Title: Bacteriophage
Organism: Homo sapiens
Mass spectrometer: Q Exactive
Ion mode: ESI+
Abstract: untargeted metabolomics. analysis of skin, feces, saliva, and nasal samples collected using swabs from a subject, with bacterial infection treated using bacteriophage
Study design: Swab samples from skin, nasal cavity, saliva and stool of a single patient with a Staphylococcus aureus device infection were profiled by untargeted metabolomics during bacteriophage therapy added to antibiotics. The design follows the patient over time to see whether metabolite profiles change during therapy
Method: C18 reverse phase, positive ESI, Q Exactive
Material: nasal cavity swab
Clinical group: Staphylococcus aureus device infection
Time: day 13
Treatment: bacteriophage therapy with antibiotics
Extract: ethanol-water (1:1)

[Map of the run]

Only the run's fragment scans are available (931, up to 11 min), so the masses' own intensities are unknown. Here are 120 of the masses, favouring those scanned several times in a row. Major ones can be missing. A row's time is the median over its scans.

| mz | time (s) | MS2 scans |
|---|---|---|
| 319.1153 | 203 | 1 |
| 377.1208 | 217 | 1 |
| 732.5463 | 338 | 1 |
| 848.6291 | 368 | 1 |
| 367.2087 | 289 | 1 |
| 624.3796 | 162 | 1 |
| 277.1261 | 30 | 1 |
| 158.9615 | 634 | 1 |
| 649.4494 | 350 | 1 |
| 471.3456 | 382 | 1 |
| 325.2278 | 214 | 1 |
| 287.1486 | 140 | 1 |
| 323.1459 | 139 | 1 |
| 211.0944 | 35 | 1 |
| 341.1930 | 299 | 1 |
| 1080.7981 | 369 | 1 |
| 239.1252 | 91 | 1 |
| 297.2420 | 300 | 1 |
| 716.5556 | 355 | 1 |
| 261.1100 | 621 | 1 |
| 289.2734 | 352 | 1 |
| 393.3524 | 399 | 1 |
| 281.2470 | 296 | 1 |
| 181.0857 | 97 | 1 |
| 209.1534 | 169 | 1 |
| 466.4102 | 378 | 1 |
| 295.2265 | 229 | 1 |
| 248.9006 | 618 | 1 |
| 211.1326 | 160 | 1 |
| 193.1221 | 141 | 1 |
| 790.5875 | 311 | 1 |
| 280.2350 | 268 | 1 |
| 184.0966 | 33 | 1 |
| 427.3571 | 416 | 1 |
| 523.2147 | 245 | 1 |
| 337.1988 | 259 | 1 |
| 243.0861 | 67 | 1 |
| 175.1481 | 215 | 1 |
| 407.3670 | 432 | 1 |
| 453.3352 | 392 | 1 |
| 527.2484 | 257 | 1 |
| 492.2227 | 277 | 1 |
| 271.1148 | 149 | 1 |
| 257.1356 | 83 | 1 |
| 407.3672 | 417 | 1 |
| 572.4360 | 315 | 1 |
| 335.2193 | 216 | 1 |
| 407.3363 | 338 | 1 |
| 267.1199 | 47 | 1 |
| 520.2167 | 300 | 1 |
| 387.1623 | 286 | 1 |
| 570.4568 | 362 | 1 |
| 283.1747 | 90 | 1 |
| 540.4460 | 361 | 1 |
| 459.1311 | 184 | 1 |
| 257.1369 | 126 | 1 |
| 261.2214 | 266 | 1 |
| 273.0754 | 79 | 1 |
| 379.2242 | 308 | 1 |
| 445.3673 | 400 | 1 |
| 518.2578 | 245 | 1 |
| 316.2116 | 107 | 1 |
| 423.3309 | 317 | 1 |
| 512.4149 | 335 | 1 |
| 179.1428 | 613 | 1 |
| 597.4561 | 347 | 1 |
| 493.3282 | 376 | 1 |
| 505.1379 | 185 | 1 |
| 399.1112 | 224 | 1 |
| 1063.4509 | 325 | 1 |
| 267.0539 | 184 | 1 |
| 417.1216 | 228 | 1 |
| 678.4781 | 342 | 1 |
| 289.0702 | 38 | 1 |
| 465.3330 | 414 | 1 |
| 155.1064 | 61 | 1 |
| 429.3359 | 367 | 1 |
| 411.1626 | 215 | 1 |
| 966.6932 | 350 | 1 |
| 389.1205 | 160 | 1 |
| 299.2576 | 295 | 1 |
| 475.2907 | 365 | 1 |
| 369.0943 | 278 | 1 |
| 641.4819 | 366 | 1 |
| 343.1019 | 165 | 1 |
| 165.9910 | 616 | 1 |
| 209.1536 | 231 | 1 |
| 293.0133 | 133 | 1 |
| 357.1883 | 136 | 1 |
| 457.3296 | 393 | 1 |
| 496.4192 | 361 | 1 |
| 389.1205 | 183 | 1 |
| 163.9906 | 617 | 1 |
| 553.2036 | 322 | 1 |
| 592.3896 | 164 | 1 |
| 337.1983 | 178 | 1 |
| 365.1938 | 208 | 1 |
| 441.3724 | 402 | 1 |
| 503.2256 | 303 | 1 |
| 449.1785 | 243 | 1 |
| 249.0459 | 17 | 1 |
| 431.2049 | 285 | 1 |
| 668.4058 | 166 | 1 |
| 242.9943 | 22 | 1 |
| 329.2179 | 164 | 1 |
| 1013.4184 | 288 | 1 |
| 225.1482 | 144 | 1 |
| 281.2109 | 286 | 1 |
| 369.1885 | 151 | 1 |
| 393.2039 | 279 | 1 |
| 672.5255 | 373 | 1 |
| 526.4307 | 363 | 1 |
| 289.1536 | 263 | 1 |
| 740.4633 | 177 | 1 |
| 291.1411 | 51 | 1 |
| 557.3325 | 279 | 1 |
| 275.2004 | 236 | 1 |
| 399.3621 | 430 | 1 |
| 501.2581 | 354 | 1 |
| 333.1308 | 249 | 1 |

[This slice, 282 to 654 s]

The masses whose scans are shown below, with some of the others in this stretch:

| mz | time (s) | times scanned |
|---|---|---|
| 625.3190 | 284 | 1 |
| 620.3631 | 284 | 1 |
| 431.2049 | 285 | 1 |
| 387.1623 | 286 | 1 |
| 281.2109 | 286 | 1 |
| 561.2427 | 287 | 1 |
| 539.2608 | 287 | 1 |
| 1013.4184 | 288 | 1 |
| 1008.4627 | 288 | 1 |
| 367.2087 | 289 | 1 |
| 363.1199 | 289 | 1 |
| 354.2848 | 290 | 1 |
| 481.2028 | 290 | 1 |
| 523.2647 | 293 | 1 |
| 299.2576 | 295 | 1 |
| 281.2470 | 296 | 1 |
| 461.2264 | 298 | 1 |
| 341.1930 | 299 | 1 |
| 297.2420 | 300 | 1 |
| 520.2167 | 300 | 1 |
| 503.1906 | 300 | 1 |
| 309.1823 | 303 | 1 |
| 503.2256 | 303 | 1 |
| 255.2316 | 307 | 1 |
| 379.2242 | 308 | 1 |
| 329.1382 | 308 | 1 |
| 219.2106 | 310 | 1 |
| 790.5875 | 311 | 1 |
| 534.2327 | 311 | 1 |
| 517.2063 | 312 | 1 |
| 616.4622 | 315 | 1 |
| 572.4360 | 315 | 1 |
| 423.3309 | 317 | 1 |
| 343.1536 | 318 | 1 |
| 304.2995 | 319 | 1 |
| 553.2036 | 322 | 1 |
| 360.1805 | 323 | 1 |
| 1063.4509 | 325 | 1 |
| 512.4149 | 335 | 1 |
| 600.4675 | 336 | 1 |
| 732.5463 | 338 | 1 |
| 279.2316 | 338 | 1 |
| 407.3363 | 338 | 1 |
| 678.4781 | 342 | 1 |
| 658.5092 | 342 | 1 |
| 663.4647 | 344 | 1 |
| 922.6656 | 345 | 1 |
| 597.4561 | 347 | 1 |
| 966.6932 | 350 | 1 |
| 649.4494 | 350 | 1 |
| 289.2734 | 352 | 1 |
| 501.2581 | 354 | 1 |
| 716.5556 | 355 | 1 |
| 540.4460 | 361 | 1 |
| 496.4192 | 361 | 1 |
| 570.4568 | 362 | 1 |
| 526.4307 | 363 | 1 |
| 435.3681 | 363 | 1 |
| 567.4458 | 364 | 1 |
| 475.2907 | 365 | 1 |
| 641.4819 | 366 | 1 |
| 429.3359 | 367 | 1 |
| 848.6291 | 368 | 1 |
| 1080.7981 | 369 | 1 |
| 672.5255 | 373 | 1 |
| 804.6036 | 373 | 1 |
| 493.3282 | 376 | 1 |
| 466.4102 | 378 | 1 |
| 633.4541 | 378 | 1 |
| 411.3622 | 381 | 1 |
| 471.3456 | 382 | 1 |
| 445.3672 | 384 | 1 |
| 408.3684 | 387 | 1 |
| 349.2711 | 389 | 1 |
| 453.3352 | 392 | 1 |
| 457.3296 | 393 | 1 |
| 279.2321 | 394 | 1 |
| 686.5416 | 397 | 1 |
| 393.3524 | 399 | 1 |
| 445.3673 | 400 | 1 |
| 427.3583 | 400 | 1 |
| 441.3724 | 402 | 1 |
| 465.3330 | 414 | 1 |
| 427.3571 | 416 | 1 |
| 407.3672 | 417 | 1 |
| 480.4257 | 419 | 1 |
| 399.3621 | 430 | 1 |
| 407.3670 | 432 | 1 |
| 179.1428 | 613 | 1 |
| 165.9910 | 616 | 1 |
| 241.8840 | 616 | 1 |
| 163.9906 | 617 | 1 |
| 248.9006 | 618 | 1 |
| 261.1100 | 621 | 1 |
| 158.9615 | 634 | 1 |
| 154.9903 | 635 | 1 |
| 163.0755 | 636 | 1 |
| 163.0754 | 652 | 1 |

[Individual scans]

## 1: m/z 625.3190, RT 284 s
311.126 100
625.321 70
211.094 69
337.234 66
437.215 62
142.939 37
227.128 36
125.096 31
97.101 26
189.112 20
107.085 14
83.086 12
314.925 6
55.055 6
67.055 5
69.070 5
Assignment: Tentative composition C30H50NaO12+.
Peak formulas, by exact mass: 625.321: precursor; 437.215: C21H34NaO8+; 337.234: C18H34NaO4+; 227.128: C12H19O4+; 211.094: C9H16NaO4+; 189.112: C9H17O4+; 125.096: C8H13O+; 107.085: C8H11+; 97.101: C7H13+; 83.086: C6H11+; 69.070: C5H9+; 67.055: C5H7+; 55.055: C4H7+

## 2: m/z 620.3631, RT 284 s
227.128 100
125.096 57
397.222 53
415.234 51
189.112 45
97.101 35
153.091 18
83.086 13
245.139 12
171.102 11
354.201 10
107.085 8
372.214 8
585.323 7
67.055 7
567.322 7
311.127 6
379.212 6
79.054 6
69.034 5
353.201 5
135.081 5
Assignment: Tentative composition C30H54NO12+.
Peak formulas, by exact mass: 415.234: C21H35O8+; 397.222: C21H33O7+; 311.127: C19H19O4+; 245.139: C12H21O5+; 227.128: C12H19O4+; 189.112: C9H17O4+; 171.102: C9H15O3+; 153.091: C9H13O2+; 135.081: C9H11O+; 125.096: C8H13O+; 107.085: C8H11+; 97.101: C7H13+; 83.086: C6H11+; 79.054: C6H7+; 69.034: C4H5O+; 67.055: C5H7+

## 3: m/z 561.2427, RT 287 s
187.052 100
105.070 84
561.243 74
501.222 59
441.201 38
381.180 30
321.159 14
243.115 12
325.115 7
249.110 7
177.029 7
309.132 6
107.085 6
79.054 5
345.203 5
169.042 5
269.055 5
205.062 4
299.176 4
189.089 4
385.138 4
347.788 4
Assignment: Neutral losses: C2H4O2 to 501.222, C6H12O6 to 381.180. Small ions: 107.085 C8H11+, 105.070 C8H9+, 79.054 C6H7+. Ranked ion formulas (unconfirmed): C24H43NaO11P+ 0.09.

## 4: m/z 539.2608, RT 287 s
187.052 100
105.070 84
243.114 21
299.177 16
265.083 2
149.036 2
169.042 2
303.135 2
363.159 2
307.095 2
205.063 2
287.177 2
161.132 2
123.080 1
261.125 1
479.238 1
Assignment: Ranked ion formulas (unconfirmed): C24H44O11P+ 0.79. If right, neutral C24H43O11P, [M+H]+. Under C24H44O11P+: fragment formulas: 299.177 C16H28O3P+, 243.114 C12H20O3P+, 187.052 C8H12O3P+, 105.070 C8H9+.

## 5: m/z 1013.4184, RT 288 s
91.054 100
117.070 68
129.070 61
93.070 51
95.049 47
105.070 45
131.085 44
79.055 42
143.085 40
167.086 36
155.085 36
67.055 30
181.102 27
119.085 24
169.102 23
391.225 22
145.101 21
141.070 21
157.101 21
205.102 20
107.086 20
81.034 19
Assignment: Small ions: 169.102 C13H13+, 157.101 C12H13+, 155.085 C12H11+, 145.101 C11H13+, 143.085 C11H11+, 141.070 C11H9+, 131.085 C10H11+, 129.070 C10H9+, 119.085 C9H11+, 117.070 C9H9+, 107.086 C8H11+, 105.070 C8H9+, 95.049 C6H7O+, 93.070 C7H9+, 91.054 C7H7+, 81.034 C5H5O+, 79.055 C6H7+, 67.055 C5H7+. Possible markers: 91.054 (benzyl or tropylium).

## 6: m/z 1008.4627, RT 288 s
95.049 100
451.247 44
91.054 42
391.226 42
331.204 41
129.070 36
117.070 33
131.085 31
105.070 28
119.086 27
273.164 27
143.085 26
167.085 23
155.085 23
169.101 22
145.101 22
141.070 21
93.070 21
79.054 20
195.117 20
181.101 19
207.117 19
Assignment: Small ions: 169.101 C13H13+, 155.085 C12H11+, 145.101 C11H13+, 143.085 C11H11+, 141.070 C11H9+, 131.085 C10H11+, 129.070 C10H9+, 119.086 C9H11+, 117.070 C9H9+, 105.070 C8H9+, 95.049 C6H7O+, 93.070 C7H9+, 91.054 C7H7+, 79.054 C6H7+. Possible markers: 91.054 (benzyl or tropylium).

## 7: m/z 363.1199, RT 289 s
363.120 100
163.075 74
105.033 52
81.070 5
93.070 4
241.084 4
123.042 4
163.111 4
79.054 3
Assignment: Tentative composition C20H20NaO5+. This ion alone may not settle the call.
Peak formulas, by exact mass: 363.120: precursor; 241.084: C13H14NaO3+; 163.111: C11H15O+; 163.075: C10H11O2+; 123.042: C5H8NaO2+; 105.033: C7H5O+; 93.070: C7H9+; 81.070: C6H9+; 79.054: C6H7+

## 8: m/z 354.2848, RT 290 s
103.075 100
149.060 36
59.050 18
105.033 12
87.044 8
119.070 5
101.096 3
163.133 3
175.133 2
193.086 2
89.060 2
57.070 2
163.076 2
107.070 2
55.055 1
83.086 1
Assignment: Tentative composition C17H40NO6+.
Candidates for C17H36O6 [M+NH4]+, with the chance of each: CCCCOCCOCCOCOCCOCCOCCCC 0.34; not listed 0.66
Peak formulas, by exact mass: 119.070: C5H11O3+; 105.033: C7H5O+; 103.075: C5H11O2+; 87.044: C4H7O2+; 59.050: C3H7O+

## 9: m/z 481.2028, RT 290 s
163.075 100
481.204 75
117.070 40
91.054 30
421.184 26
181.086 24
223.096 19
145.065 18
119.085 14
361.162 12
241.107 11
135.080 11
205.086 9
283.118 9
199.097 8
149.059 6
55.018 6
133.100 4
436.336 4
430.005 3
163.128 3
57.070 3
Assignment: Ranked ion formulas (unconfirmed): C19H33N2O12+ 0.78. If right, neutral C19H32N2O12, [M+H]+. Under C19H33N2O12+: assigned product ions: 361.162 C15H25N2O8+, 283.118 C14H19O6+, 241.107 C12H17O5+, 223.096 C12H15O4+, 205.086 C12H13O3+, 199.097 C10H15O4+, 181.086 C10H13O3+, 163.075 C10H11O2+, 149.059 C9H9O2+, 145.065 C10H9O+, 135.080 C9H11O+, 133.100 C10H13+, 119.085 C9H11+, 117.070 C9H9+, 91.054 C7H7+, 55.018 C3H3O+.

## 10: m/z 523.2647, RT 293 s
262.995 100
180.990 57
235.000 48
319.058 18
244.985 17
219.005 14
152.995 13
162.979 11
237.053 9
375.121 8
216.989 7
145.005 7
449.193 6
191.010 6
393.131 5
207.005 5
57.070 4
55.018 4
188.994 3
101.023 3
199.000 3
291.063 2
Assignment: Tentative composition C24H44O10P+.
Candidates for C24H43O10P [M+H]+, with the chance of each: CCCCOC(=O)CC(C(=O)OCCCC)P(=O)(O)C(CC(=O)OCCCC)C(=O)OCCCC (in silico) 0.22; not listed 0.78
Peak formulas, by exact mass: 449.193: C20H34O9P+ loss of C4H10O; 393.131: C16H26O9P+; 262.995: C8H8O8P+; 244.985: C8H6O7P+; 237.053: C8H14O6P+; 235.000: C7H8O7P+; 219.005: C7H8O6P+; 216.989: C7H6O6P+; 207.005: C6H8O6P+; 191.010: C6H8O5P+; 180.990: C4H6O6P+; 162.979: C4H4O5P+; 152.995: C3H6O5P+; 145.005: C5H6O3P+; 57.070: C4H9+; 55.018: C3H3O+

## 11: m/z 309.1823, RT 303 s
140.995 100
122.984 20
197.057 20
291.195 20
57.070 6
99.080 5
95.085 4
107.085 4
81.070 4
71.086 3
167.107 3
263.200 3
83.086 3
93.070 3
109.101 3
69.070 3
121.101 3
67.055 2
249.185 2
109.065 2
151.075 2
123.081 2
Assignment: C14H30O5P+; most likely C14H29O5P as [M+H]+. No structure assigned. Class: Organic phosphonic acids and derivatives.
Peak formulas, by exact mass: 197.057: C6H14O5P+; 140.995: C2H6O5P+; 122.984: C2H4O4P+; 107.085: C8H11+; 99.080: C6H11O+; 95.085: C7H11+; 57.070: C4H9+

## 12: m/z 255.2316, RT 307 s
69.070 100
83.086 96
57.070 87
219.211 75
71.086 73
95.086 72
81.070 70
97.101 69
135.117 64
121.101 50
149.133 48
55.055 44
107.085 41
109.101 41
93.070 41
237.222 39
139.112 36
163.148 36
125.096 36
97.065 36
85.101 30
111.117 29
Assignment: The ion is C16H31O2+. Class: Fatty Acyls.
Peak formulas, by exact mass: 237.222: C16H29O+ loss of H2O; 219.211: C16H27+ loss of 2 H2O; 139.112: C9H15O+; 135.117: C10H15+; 125.096: C8H13O+; 121.101: C9H13+; 111.117: C8H15+; 109.101: C8H13+; 107.085: C8H11+; 97.101: C7H13+; 97.065: C6H9O+; 95.086: C7H11+; 93.070: C7H9+; 85.101: C6H13+; 83.086: C6H11+; 81.070: C6H9+; 71.086: C5H11+; 69.070: C5H9+; 57.070: C4H9+; 55.055: C4H7+

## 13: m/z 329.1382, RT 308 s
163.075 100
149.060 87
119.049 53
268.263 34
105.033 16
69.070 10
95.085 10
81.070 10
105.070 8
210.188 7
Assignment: The ion is C19H21O5+. Class: Benzene and substituted derivatives.
Peak formulas, by exact mass: 163.075: C10H11O2+; 149.060: C9H9O2+; 119.049: C8H7O+; 105.070: C8H9+; 105.033: C7H5O+; 95.085: C7H11+; 81.070: C6H9+; 69.070: C5H9+

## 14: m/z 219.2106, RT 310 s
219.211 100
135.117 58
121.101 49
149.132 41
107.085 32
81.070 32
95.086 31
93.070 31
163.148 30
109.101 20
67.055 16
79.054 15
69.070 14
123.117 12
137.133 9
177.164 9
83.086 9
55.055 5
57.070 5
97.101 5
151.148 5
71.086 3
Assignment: The ion is C16H27+.
Peak formulas, by exact mass: 219.211: precursor; 177.164: C13H21+ loss of C3H6; 163.148: C12H19+ loss of C4H8; 151.148: C11H19+ loss of C5H8; 149.132: C11H17+ loss of C5H10; 137.133: C10H17+ loss of C6H10; 135.117: C10H15+ loss of C6H12; 123.117: C9H15+ loss of C7H12; 121.101: C9H13+ loss of C7H14; 109.101: C8H13+; 107.085: C8H11+; 97.101: C7H13+; 95.086: C7H11+; 93.070: C7H9+; 83.086: C6H11+; 81.070: C6H9+; 79.054: C6H7+; 71.086: C5H11+; 69.070: C5H9+; 67.055: C5H7+; 57.070: C4H9+; 55.055: C4H7+

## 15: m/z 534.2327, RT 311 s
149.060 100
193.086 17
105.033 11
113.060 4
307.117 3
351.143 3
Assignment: C27H36NO10+; most likely C27H32O10 as [M+NH4]+. No structure assigned. Class: Benzene and substituted derivatives.
Candidates for C27H32O10 [M+NH4]+, with the chance of each: O=C(CCCC(=O)OCCOCCOC(=O)c1ccccc1)OCCOCCOC(=O)c1ccccc1 (in silico) 0.20; not listed 0.80
Peak formulas, by exact mass: 193.086: C11H13O3+; 149.060: C9H9O2+; 113.060: C6H9O2+; 105.033: C7H5O+

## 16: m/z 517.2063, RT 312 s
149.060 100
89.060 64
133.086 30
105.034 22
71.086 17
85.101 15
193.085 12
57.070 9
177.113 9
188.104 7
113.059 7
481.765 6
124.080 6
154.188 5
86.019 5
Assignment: Tentative composition C27H33O10+.
Peak formulas, by exact mass: 193.085: C11H13O3+; 177.113: C8H17O4+; 149.060: C9H9O2+; 133.086: C6H13O3+; 113.059: C6H9O2+; 105.034: C7H5O+; 89.060: C4H9O2+; 85.101: C6H13+; 71.086: C5H11+; 57.070: C4H9+

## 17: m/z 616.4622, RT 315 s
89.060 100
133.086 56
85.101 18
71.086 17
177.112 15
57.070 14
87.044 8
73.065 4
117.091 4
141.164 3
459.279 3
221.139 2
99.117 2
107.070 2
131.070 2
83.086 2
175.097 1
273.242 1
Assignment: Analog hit: Polidocanol | CCCCCCCCCCCCOCCOCCOCCOCCOCCOCCOCCOCCOCCO | [M+NH4]+ | delta +15.9949 | +O. Formula C30H62O11, [M+NH4]+. Reads as an extra oxygen (hydroxylated or oxidized form). The scaffold is a hypothesis.
Peak formulas, by exact mass: 273.242: C16H33O3+; 221.139: C10H21O5+; 177.112: C8H17O4+; 175.097: C8H15O4+; 133.086: C6H13O3+; 131.070: C6H11O3+; 117.091: C6H13O2+; 107.070: C4H11O3+; 99.117: C7H15+; 89.060: C4H9O2+; 87.044: C4H7O2+; 85.101: C6H13+; 83.086: C6H11+; 73.065: C4H9O+; 71.086: C5H11+; 57.070: C4H9+

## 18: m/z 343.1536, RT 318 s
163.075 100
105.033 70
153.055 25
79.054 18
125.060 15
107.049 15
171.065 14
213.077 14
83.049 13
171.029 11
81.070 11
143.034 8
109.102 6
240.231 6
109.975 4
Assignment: The ion is C20H23O5+. Class: Benzene and substituted derivatives.
Peak formulas, by exact mass: 213.077: C10H13O5+; 171.065: C8H11O4+; 171.029: C7H7O5+; 163.075: C10H11O2+; 153.055: C8H9O3+; 143.034: C6H7O4+; 125.060: C7H9O2+; 109.102: C8H13+; 107.049: C7H7O+; 105.033: C7H5O+; 83.049: C5H7O+; 81.070: C6H9+; 79.054: C6H7+

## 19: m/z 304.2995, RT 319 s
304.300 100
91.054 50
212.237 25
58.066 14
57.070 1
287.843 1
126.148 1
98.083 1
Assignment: The ion is C21H38N+. Class: Benzene and substituted derivatives.
Peak formulas, by exact mass: 304.300: precursor; 212.237: C14H30N+ loss of C7H8; 91.054: C7H7+; 58.066: C3H8N+

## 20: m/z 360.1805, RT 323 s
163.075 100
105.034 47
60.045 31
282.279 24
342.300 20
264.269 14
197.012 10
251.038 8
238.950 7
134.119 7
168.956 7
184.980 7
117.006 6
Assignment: The ion is C20H26NO5+. Class: Benzene and substituted derivatives.
Peak formulas, by exact mass: 163.075: C10H11O2+; 105.034: C7H5O+

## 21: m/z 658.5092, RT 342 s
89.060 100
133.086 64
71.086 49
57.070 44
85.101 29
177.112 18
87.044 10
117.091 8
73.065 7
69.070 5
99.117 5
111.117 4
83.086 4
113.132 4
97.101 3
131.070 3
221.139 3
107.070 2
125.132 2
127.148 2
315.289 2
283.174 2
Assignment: Tentatively C13-Alcohol-10-ethoxylate, CCCCCCCCCCCCCOCCOCCOCCOCCOCCOCCOCCOCCOCCOCCO or a related isomer (C33H68O11, [M+NH4]+). Class: Organooxygen compounds.
Candidates for C33H68O11 [M+NH4]+, with the chance of each: C13-Alcohol-10-ethoxylate, CCCCCCCCCCCCCOCCOCCOCCOCCOCCOCCOCCOCCOCCOCCO 0.38; CC(C)CCCCCCCCCCOCCOCCOCCOCCOCCOCCOCCOCCOCCOCCO 0.04; not listed 0.58
Peak formulas, by exact mass: 177.112: C8H17O4+; 133.086: C6H13O3+; 117.091: C6H13O2+; 99.117: C7H15+; 89.060: C4H9O2+; 87.044: C4H7O2+; 85.101: C6H13+; 73.065: C4H9O+; 71.086: C5H11+; 69.070: C5H9+; 57.070: C4H9+

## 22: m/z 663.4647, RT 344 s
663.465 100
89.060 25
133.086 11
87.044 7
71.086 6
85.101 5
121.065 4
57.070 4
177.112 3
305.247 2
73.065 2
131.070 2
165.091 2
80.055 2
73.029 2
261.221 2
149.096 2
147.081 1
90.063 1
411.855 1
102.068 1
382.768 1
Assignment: Appears at about the same time as scan 21, and together they fit one molecule, C33H68O11, as [M+NH4]+ there and [M+Na]+ here. So this ion is probably C33H68NaO11+.
Peak formulas, by exact mass: 663.465: precursor; 305.247: C20H33O2+; 261.221: C18H29O+; 177.112: C8H17O4+; 165.091: C10H13O2+; 149.096: C10H13O+; 147.081: C10H11O+; 133.086: C6H13O3+; 131.070: C6H11O3+; 121.065: C8H9O+; 89.060: C4H9O2+; 87.044: C4H7O2+; 85.101: C6H13+; 73.065: C4H9O+; 73.029: C3H5O2+; 71.086: C5H11+; 57.070: C4H9+

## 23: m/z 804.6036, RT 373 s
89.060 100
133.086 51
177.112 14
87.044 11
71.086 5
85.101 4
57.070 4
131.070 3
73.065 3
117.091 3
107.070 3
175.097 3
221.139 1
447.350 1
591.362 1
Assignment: C40H86NO14+; most likely C40H82O14 as [M+NH4]+. No structure assigned. Class: Organooxygen compounds.
Candidates for C40H82O14 [M+NH4]+, with the chance of each: CCCCCCCCCCCCCCOCCOCCOCCOCCOCCOCCOCCOCCOCCOCCOCCOCCOCCO 0.49; not listed 0.51
Peak formulas, by exact mass: 177.112: C8H17O4+; 133.086: C6H13O3+; 89.060: C4H9O2+; 87.044: C4H7O2+; 71.086: C5H11+

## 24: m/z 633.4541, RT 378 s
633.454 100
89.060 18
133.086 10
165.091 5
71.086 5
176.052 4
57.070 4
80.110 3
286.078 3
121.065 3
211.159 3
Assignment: C32H66NaO10+; most likely C32H66O10 as [M+Na]+. No structure assigned. Class: Organooxygen compounds. This ion alone may not settle the call.
Peak formulas, by exact mass: 633.454: precursor; 165.091: C10H13O2+; 133.086: C6H13O3+; 121.065: C8H9O+; 89.060: C4H9O2+; 71.086: C5H11+; 57.070: C4H9+

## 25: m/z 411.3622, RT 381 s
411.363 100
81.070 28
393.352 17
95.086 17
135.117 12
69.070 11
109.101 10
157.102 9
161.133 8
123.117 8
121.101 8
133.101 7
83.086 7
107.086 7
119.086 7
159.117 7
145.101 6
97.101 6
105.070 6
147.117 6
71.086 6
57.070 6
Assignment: The ion is C29H47O+. Class: Steroids and steroid derivatives.
Candidates, with the chance of each: C=C1C(=CC=C2CCCC3(C)C2CCC3C(C)CCCC(C)(C)CC)CC(O)CC1O as [M+H-H2O]+ 0.06; C=C1CCC(O)CC1=CC=C1CCCC2(C)C1CCC2C(C)C=CC(CC)C(C)C as [M+H]+ 0.05; 1alpha-Hydroxyvitamin D5, C=C1C(=CC=C2CCCC3(C)C2CCC3C(C)CCC(CC)C(C)C)CC(O)CC1O as [M+H-H2O]+ 0.05; not listed 0.84
Peak formulas, by exact mass: 411.363: precursor; 393.352: C29H45+ loss of H2O; 161.133: C12H17+; 159.117: C12H15+; 157.102: C12H13+; 147.117: C11H15+; 145.101: C11H13+; 135.117: C10H15+; 133.101: C10H13+; 123.117: C9H15+; 121.101: C9H13+; 119.086: C9H11+; 109.101: C8H13+; 107.086: C8H11+; 105.070: C8H9+; 97.101: C7H13+; 95.086: C7H11+; 83.086: C6H11+; 81.070: C6H9+; 71.086: C5H11+; 69.070: C5H9+; 57.070: C4H9+

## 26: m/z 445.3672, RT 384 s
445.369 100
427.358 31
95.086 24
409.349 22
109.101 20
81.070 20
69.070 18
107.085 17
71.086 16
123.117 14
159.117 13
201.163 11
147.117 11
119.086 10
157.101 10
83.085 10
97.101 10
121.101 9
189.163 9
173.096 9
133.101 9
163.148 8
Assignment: The ion is C29H49O3+. Class: Steroids and steroid derivatives.
Peak formulas, by exact mass: 445.369: precursor; 427.358: C29H47O2+ loss of H2O; 201.163: C15H21+; 189.163: C14H21+; 173.096: C12H13O+; 163.148: C12H19+; 159.117: C12H15+; 157.101: C12H13+; 147.117: C11H15+; 133.101: C10H13+; 123.117: C9H15+; 121.101: C9H13+; 119.086: C9H11+; 109.101: C8H13+; 107.085: C8H11+; 97.101: C7H13+; 95.086: C7H11+; 83.085: C6H11+; 81.070: C6H9+; 71.086: C5H11+; 69.070: C5H9+

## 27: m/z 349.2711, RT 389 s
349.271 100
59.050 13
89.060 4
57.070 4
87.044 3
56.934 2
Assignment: The ion is C20H38NaO3+. This ion alone may not settle the call.
Peak formulas, by exact mass: 349.271: precursor; 87.044: C4H7O2+; 59.050: C3H7O+; 57.070: C4H9+

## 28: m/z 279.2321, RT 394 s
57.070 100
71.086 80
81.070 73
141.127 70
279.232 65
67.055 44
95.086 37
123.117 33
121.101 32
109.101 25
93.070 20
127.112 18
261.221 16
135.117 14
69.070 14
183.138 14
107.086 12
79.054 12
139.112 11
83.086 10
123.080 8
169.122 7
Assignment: The ion is C18H31O2+.
Peak formulas, by exact mass: 279.232: precursor; 261.221: C18H29O+ loss of H2O; 183.138: C11H19O2+ loss of C7H12; 169.122: C10H17O2+; 141.127: C9H17O+; 139.112: C9H15O+; 135.117: C10H15+; 127.112: C8H15O+; 123.117: C9H15+; 123.080: C8H11O+; 121.101: C9H13+; 109.101: C8H13+; 107.086: C8H11+; 95.086: C7H11+; 93.070: C7H9+; 83.086: C6H11+; 81.070: C6H9+; 79.054: C6H7+; 71.086: C5H11+; 69.070: C5H9+; 67.055: C5H7+; 57.070: C4H9+

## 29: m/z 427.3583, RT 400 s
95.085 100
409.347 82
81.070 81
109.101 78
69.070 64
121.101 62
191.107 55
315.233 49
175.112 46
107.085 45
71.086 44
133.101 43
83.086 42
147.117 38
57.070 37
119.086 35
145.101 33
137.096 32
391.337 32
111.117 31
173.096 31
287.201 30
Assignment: The ion is C29H47O2+. Class: Steroids and steroid derivatives.
Peak formulas, by exact mass: 409.347: C29H45O+ loss of H2O; 391.337: C29H43+ loss of 2 H2O; 287.201: C19H27O2+; 191.107: C12H15O2+; 175.112: C12H15O+; 173.096: C12H13O+; 147.117: C11H15+; 145.101: C11H13+; 137.096: C9H13O+; 133.101: C10H13+; 121.101: C9H13+; 119.086: C9H11+; 111.117: C8H15+; 109.101: C8H13+; 107.085: C8H11+; 95.085: C7H11+; 83.086: C6H11+; 81.070: C6H9+; 71.086: C5H11+; 69.070: C5H9+; 57.070: C4H9+

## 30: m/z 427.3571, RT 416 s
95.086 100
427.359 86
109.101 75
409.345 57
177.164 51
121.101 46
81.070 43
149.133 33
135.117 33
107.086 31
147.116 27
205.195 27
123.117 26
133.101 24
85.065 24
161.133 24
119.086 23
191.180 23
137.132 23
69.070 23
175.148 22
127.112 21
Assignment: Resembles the [M+H]+ spectrum of 17(21)-Hopen-6-one (CC(C)C1=C2CCC3(C)C(CCC4C5(C)CCCC(C)(C)C5C(=O)CC43C)C2(C)CC1, m/z 425.3778); the precursor differs by +O -CH2. Formula C29H46O2, [M+H]+. Treat the relationship as a lead only.
Peak formulas, by exact mass: 427.359: precursor; 409.345: C29H45O+ loss of H2O; 205.195: C15H25+; 191.180: C14H23+; 177.164: C13H21+; 175.148: C13H19+; 161.133: C12H17+; 149.133: C11H17+; 147.116: C11H15+; 137.132: C10H17+; 135.117: C10H15+; 133.101: C10H13+; 123.117: C9H15+; 121.101: C9H13+; 119.086: C9H11+; 109.101: C8H13+; 107.086: C8H11+; 95.086: C7H11+; 85.065: C5H9O+; 81.070: C6H9+; 69.070: C5H9+

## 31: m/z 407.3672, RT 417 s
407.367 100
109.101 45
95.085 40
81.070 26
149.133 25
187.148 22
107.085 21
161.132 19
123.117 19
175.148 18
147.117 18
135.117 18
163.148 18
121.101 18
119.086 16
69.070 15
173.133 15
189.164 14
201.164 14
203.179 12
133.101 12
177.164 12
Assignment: The ion is C30H47+.
Peak formulas, by exact mass: 407.367: precursor; 203.179: C15H23+; 201.164: C15H21+; 189.164: C14H21+; 187.148: C14H19+; 177.164: C13H21+; 175.148: C13H19+; 173.133: C13H17+; 163.148: C12H19+; 161.132: C12H17+; 149.133: C11H17+; 147.117: C11H15+; 135.117: C10H15+; 133.101: C10H13+; 123.117: C9H15+; 121.101: C9H13+; 119.086: C9H11+; 109.101: C8H13+; 107.085: C8H11+; 95.085: C7H11+; 81.070: C6H9+; 69.070: C5H9+

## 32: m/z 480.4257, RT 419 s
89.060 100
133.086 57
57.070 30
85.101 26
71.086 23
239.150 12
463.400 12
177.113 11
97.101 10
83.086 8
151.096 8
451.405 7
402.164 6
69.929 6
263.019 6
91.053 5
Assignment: C26H58NO6+; most likely C26H54O6 as [M+NH4]+. No structure assigned. Class: Organooxygen compounds.
Candidates for C26H54O6 [M+NH4]+, with the chance of each: 2-[2-[2-[2-(2-hexadecoxyethoxy)ethoxy]ethoxy]ethoxy]ethanol, CCCCCCCCCCCCCCCCOCCOCCOCCOCCOCCO 0.48; not listed 0.52
Peak formulas, by exact mass: 463.400: C26H55O6+ loss of NH3; 239.150: C10H23O6+; 151.096: C6H15O4+; 97.101: C7H13+; 85.101: C6H13+; 83.086: C6H11+; 71.086: C5H11+; 57.070: C4H9+

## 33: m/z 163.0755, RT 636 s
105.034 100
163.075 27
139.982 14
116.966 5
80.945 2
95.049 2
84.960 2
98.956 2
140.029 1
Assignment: The ion is C10H11O2+.
Candidates for C10H10O2 [M+H]+, with the chance of each: Allyl benzoate, C=CCOC(=O)c1ccccc1 0.30; Benzoylacetone, CC(=O)CC(=O)c1ccccc1 0.17; not listed 0.53
Peak formulas, by exact mass: 163.075: precursor; 105.034: C7H5O+ loss of C3H6O

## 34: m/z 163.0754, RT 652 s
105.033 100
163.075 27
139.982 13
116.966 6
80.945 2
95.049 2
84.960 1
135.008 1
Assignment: The ion is C10H11O2+.
Candidates for C10H10O2 [M+H]+, with the chance of each: Allyl benzoate, C=CCOC(=O)c1ccccc1 0.30; Benzoylacetone, CC(=O)CC(=O)c1ccccc1 0.17; not listed 0.53
Peak formulas, by exact mass: 163.075: precursor; 105.033: C7H5O+ loss of C3H6O

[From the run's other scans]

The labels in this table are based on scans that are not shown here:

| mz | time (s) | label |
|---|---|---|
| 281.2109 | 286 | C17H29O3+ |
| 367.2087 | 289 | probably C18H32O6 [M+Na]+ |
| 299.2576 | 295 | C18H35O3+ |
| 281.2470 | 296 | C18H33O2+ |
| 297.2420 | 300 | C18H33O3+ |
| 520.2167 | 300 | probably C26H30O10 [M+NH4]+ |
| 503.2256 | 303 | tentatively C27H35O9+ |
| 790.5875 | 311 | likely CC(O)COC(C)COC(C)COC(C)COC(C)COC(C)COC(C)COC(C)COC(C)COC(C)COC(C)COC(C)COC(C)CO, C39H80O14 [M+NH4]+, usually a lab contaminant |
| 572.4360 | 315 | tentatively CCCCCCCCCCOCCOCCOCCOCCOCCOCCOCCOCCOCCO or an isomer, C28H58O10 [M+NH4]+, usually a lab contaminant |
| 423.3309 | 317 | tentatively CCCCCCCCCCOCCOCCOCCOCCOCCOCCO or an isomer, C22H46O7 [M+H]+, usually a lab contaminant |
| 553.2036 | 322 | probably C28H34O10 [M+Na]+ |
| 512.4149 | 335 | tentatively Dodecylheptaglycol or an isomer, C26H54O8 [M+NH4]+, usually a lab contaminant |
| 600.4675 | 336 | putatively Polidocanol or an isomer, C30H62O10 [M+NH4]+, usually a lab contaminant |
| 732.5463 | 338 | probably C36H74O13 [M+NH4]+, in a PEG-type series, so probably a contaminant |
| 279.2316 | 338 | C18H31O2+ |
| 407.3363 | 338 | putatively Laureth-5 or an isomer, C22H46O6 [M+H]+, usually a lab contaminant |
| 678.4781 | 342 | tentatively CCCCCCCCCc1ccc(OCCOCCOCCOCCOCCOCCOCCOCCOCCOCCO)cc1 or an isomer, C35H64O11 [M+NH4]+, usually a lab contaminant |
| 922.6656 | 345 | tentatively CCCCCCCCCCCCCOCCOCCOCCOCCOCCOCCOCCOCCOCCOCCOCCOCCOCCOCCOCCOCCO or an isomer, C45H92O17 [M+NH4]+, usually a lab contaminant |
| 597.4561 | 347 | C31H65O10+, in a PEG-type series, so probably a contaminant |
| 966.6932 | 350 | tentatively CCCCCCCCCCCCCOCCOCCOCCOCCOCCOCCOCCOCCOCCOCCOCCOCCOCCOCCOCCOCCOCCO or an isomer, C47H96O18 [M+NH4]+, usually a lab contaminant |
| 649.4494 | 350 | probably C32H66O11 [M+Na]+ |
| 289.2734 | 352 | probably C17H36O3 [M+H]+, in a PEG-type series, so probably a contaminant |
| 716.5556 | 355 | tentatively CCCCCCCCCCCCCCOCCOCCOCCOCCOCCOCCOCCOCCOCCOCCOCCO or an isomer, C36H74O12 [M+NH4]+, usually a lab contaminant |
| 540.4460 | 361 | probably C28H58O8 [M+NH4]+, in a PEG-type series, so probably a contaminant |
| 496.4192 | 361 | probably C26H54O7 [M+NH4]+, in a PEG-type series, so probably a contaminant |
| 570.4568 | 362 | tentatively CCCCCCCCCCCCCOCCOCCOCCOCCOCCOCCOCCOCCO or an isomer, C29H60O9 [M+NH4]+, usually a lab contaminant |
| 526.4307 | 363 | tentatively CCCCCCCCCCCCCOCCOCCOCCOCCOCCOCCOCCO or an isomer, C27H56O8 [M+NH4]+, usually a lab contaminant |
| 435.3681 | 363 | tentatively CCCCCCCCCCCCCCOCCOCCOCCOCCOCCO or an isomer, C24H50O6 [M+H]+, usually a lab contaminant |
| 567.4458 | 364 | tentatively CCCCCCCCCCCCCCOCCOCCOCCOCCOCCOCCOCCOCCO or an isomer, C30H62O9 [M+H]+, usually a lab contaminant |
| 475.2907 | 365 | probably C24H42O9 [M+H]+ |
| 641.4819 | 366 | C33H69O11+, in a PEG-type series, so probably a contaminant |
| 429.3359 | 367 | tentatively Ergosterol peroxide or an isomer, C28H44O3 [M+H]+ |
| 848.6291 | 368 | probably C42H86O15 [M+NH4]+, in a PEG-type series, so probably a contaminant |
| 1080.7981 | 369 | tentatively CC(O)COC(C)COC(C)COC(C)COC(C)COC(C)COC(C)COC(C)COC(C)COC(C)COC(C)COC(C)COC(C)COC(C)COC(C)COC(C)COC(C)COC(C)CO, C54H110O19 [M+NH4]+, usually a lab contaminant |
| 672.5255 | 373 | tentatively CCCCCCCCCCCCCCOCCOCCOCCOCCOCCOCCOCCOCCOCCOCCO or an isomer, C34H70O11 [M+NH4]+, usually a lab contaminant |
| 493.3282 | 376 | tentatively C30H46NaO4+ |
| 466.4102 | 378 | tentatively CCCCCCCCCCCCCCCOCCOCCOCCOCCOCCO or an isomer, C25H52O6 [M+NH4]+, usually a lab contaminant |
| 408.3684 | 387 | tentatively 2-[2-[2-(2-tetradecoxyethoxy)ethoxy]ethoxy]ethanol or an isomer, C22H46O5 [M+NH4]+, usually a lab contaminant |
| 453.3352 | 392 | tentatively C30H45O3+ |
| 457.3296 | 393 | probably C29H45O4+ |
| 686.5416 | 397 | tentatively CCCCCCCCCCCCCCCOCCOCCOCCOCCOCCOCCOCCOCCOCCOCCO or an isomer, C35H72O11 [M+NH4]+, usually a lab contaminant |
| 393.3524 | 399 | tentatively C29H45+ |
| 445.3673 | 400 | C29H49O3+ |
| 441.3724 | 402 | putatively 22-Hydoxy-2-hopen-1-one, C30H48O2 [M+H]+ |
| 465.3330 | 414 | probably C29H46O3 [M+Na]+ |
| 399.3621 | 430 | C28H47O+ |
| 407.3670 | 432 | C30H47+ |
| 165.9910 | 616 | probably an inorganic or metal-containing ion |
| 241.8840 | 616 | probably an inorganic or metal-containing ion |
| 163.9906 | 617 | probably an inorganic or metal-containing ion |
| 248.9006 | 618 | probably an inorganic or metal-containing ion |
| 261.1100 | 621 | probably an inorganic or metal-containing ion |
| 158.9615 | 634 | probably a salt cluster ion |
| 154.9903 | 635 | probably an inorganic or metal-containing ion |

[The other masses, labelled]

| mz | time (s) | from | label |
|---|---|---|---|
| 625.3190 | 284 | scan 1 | tentatively C30H50NaO12+ |
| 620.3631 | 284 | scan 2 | tentatively C30H54NO12+ |
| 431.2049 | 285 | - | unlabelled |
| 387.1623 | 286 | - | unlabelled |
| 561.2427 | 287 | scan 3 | unlabelled |
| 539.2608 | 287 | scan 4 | unlabelled |
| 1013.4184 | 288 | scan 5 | unlabelled |
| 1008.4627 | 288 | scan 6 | unlabelled |
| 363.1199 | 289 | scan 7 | tentatively C20H20NaO5+ |
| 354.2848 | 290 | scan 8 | tentatively C17H40NO6+ |
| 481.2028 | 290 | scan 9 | unlabelled |
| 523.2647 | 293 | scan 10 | tentatively C24H44O10P+ |
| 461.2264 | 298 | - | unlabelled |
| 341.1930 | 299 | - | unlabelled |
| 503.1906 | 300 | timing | probably [M+H]+ of the molecule that gives 520.2167 (C26H30O10) |
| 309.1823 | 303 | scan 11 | probably C14H29O5P [M+H]+ |
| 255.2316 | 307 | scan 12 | C16H31O2+ |
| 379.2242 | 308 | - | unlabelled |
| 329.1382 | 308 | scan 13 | C19H21O5+ |
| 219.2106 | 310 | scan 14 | C16H27+ |
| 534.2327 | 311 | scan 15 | probably C27H32O10 [M+NH4]+ |
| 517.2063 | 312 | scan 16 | tentatively C27H33O10+ |
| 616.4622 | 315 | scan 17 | probably C30H62O11 [M+NH4]+, in a PEG-type series, so probably a contaminant |
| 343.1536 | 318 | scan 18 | C20H23O5+ |
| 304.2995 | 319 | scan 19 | C21H38N+ |
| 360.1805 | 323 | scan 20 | C20H26NO5+ |
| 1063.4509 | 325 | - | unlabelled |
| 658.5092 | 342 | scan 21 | tentatively C13-Alcohol-10-ethoxylate or an isomer, C33H68O11 [M+NH4]+, usually a lab contaminant |
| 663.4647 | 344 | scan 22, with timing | probably [M+Na]+ of the molecule that gives 658.5092 (tentatively C13-Alcohol-10-ethoxylate or an isomer), usually a lab contaminant |
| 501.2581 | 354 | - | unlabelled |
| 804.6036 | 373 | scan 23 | probably C40H82O14 [M+NH4]+, in a PEG-type series, so probably a contaminant |
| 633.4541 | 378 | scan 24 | probably C32H66O10 [M+Na]+ |
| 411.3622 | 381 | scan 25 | C29H47O+ |
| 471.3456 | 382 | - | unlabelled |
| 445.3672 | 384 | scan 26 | C29H49O3+ |
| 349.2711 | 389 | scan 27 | probably C20H38NaO3+ |
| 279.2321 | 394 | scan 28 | C18H31O2+ |
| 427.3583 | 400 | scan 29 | C29H47O2+ |
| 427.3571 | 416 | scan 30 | probably C29H46O2 [M+H]+ |
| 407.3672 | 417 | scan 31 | C30H47+ |
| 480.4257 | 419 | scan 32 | probably C26H54O6 [M+NH4]+ |
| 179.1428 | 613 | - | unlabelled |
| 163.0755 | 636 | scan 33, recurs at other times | C10H11O2+ (perhaps background, or a peak's tail) |
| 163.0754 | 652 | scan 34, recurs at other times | C10H11O2+ (perhaps background, or a peak's tail) |

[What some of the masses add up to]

- At 300 s, 2 masses probably come from one molecule, C26H30O10: 520.2167 [M+NH4]+ and 503.1906 [M+H]+.
- At 342 s, 2 masses probably come from one molecule, tentatively C13-Alcohol-10-ethoxylate or an isomer (C33H68O11), usually a lab contaminant: 658.5092 [M+NH4]+ and 663.4647 [M+Na]+.